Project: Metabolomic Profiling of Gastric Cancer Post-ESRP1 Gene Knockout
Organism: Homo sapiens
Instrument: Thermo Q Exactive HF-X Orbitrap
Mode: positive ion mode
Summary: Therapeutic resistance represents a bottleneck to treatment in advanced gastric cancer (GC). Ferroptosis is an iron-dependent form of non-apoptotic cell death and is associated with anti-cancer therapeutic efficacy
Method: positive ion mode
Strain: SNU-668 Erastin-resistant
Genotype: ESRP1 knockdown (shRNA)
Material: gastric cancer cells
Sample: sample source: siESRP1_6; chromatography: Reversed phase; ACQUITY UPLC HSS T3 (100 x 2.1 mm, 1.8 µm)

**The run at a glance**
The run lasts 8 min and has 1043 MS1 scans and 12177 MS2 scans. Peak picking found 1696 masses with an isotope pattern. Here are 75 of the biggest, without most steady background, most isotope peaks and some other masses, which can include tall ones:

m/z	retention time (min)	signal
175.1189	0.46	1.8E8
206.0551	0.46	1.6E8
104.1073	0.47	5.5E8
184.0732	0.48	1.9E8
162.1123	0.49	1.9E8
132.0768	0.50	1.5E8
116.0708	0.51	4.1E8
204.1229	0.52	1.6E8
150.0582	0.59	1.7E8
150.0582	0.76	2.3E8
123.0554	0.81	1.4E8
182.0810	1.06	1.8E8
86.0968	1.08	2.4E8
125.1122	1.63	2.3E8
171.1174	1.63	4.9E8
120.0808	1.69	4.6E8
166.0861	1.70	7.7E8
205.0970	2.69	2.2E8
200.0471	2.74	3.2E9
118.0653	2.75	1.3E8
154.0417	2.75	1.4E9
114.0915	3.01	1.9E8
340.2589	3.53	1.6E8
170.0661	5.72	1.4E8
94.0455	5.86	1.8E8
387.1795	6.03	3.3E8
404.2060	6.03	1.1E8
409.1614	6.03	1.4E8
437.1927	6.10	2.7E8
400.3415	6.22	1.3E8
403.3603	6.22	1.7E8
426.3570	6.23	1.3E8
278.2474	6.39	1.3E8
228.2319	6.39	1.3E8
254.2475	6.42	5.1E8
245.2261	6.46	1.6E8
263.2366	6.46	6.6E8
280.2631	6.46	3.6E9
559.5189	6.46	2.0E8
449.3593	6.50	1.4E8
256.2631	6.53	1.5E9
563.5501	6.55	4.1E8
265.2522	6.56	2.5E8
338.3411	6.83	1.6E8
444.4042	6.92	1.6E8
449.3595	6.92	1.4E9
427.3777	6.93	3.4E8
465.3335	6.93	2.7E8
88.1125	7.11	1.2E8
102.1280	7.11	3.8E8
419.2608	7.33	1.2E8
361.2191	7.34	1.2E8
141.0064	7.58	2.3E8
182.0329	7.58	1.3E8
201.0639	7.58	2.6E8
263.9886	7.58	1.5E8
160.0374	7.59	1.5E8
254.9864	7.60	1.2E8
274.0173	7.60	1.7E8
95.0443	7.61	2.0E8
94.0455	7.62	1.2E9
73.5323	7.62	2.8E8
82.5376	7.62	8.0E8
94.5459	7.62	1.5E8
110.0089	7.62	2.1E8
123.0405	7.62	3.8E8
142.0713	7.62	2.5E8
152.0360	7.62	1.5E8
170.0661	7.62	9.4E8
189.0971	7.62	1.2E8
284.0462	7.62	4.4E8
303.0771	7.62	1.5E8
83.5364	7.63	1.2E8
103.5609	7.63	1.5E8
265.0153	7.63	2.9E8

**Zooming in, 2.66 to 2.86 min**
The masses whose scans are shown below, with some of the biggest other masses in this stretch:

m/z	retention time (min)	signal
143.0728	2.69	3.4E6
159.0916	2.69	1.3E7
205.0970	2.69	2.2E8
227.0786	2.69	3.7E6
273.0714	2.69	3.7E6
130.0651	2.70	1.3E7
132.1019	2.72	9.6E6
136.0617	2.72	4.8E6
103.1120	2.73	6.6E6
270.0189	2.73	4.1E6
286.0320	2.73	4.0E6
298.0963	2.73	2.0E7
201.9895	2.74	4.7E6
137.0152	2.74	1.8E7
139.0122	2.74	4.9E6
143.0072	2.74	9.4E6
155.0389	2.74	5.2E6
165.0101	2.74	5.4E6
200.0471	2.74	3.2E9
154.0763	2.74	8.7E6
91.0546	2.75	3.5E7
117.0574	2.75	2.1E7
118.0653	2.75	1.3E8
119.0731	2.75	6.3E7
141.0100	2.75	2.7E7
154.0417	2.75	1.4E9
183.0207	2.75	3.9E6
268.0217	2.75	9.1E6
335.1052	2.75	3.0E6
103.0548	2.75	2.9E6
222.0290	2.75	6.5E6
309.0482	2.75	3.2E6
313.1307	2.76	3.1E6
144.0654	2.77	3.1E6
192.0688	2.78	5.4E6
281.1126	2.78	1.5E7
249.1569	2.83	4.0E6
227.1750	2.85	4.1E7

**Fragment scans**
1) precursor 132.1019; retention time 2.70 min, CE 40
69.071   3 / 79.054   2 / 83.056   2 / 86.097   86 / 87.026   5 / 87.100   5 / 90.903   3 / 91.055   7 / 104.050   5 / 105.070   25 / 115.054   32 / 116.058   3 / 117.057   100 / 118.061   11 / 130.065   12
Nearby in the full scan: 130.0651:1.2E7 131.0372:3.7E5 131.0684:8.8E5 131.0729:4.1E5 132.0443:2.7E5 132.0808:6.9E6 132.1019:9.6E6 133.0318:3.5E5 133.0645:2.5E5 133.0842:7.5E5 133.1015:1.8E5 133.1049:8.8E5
Ion C6H14NO2+, likely [M+H]+ of C6H13NO2; structure open.

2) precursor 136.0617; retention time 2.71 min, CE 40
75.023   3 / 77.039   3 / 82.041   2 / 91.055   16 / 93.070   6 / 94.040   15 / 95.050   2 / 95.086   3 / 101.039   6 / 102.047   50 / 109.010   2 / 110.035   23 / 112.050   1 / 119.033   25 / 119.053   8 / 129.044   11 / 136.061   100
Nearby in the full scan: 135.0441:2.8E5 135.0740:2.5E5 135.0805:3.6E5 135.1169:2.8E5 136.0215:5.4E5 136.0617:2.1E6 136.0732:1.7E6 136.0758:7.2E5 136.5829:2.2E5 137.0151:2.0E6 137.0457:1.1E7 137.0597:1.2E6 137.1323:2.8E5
Composition C5H6N5+; not identified further. The spectrum may be mixed.

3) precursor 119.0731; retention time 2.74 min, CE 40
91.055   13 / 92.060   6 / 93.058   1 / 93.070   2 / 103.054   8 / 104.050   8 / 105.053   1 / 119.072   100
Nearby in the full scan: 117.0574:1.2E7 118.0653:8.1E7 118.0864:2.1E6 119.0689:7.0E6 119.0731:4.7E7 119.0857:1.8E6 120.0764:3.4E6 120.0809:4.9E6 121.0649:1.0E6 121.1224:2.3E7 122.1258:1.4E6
Small ions: 104.050 C7H6N+, 103.054 C8H7+, 91.055 C7H7+.

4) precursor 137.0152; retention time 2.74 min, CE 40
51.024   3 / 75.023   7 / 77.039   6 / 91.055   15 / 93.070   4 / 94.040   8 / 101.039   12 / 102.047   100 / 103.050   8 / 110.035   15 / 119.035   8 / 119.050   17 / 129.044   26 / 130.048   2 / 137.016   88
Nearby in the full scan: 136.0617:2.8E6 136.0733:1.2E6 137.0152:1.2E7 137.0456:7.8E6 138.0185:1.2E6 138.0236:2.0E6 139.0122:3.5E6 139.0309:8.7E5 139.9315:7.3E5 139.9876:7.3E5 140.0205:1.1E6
Best ion formula, uncertain: C8H6Cl+. (p = 0.50).
Fragment ions:
  77.039 C6H5+
  101.039 C8H5+
  102.047 C8H6+•
  137.016 C8H6Cl+ precursor

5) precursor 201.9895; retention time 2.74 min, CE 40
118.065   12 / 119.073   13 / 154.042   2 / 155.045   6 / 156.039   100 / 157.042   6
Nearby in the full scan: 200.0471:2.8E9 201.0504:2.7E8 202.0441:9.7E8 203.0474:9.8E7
Not annotated. The spectrum may be mixed.

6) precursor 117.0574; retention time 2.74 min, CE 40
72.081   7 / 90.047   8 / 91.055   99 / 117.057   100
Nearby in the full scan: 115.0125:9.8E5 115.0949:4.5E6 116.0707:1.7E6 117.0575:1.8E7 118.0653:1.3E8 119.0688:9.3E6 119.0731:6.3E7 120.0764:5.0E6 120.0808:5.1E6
No annotation.

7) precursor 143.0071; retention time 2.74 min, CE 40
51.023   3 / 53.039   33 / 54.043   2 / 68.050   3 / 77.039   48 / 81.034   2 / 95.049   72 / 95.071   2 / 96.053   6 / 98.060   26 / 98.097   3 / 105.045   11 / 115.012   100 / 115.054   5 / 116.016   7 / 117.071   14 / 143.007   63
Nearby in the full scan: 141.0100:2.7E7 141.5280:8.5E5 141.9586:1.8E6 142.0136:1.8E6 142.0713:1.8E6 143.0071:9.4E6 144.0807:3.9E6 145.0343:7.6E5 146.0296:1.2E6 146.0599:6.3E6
Best ion formula, uncertain: C7H6ClO+. What was isolated is the M+2 isotope of that ion.

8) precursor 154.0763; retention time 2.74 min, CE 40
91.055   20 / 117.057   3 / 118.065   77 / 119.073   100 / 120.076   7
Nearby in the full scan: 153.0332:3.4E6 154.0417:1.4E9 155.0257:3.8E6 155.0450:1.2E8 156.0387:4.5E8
Small ions: 91.055 C7H7+. The spectrum may be mixed.

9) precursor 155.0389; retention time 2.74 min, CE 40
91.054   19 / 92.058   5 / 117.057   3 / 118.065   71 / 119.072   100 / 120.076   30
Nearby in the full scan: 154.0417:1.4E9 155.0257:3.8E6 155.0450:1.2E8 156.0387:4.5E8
Small ions: 91.054 C7H7+. The spectrum may be mixed.

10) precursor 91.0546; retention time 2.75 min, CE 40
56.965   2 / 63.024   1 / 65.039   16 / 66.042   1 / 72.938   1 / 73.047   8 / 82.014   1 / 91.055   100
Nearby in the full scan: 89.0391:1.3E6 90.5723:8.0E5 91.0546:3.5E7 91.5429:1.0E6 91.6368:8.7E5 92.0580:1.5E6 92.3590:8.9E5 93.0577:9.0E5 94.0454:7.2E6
Likely siloxane background ion. (p = 0.95)

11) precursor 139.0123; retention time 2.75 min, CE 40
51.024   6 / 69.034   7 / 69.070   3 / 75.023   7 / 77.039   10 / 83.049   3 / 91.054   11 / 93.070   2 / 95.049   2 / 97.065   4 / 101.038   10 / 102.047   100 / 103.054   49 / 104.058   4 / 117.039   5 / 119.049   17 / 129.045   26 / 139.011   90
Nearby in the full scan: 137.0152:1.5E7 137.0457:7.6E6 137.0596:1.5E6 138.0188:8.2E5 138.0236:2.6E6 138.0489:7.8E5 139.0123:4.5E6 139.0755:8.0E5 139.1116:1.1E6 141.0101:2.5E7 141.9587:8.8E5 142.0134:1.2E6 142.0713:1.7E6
No confident match or formula.

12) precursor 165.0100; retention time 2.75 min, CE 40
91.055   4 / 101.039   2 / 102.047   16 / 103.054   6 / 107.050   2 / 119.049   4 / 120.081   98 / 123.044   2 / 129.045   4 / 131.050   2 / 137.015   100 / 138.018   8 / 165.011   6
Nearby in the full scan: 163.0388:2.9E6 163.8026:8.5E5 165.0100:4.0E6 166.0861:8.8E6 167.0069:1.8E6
Losses from the precursor: CO to 137.015.

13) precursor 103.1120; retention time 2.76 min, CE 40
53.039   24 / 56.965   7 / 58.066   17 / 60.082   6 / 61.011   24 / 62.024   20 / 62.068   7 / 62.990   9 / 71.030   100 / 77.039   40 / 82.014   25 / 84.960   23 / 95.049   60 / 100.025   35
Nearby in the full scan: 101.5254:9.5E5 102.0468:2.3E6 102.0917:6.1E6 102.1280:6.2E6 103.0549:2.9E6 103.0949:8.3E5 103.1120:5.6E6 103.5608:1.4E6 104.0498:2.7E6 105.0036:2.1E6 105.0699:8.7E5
Small ions: 58.066 C3H8N+.

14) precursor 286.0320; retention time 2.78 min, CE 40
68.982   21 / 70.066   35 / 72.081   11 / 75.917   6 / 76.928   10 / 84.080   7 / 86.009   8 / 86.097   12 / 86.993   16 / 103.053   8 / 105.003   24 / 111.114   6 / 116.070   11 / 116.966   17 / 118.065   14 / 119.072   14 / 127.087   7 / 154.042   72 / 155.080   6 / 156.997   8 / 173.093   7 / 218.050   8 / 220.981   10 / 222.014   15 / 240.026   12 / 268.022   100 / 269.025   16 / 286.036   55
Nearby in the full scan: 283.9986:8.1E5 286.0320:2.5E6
Losses from the precursor: H2O to 268.022. Small ions: 118.065 C8H8N+, 116.070 C5H10NO2+, 84.080 C5H10N+, 72.081 C4H10N+.

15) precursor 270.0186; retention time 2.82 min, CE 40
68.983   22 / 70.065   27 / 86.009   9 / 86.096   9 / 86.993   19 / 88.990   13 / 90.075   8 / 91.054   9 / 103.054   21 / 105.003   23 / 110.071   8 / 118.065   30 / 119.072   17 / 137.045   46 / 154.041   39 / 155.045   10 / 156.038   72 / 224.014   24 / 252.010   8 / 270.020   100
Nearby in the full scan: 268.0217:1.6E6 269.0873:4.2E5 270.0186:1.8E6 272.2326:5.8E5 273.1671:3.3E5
Losses from the precursor: H2O to 252.010, CH2O2 to 224.014. Small ions: 118.065 C8H8N+, 91.054 C7H7+.

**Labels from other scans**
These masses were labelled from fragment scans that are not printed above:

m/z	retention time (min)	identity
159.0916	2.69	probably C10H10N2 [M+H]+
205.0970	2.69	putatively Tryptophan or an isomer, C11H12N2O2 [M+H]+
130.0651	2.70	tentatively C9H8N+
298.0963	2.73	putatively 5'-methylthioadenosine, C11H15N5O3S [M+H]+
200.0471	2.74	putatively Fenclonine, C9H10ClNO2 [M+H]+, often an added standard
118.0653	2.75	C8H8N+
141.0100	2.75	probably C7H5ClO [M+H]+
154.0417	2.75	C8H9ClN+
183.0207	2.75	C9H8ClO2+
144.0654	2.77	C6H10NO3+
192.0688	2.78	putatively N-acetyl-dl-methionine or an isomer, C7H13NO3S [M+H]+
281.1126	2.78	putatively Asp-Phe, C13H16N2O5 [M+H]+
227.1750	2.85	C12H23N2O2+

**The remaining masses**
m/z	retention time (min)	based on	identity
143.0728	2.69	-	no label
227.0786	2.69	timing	probably [M+Na]+ of the molecule that gives 205.0970 (putatively Tryptophan or an isomer)
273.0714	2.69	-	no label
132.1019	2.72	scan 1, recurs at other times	probably C6H13NO2 [M+H]+ (perhaps background, or a peak's tail)
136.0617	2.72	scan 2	probably C5H6N5+ (the spectrum may be mixed)
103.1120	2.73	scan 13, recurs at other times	no label (perhaps background, or a peak's tail)
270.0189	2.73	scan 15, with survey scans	probably an isotope peak of 268.0217
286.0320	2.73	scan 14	no label
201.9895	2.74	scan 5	no label
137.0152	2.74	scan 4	tentatively C8H6Cl+
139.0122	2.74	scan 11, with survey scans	probably an isotope peak of 137.0152
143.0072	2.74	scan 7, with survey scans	probably an isotope peak of 141.0100
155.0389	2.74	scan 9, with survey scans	probably an isotope peak of 154.0417
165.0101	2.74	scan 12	no label
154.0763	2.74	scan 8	no label
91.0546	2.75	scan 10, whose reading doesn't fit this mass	no label
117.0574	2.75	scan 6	no label
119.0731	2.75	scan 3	no label
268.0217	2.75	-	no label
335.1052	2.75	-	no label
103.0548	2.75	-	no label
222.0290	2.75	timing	probably [M+Na]+ of the molecule that gives 200.0471 (putatively Fenclonine), often an added standard
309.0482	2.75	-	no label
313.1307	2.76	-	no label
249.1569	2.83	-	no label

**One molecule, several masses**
- At 2.69 min, 2 masses probably come from one molecule, putatively Tryptophan or an isomer (C11H12N2O2): 205.0970 [M+H]+ and 227.0786 [M+Na]+.
- At 2.74 min, 2 masses probably come from one molecule, putatively Fenclonine (C9H10ClNO2), often an added standard: 200.0471 [M+H]+ and 222.0290 [M+Na]+.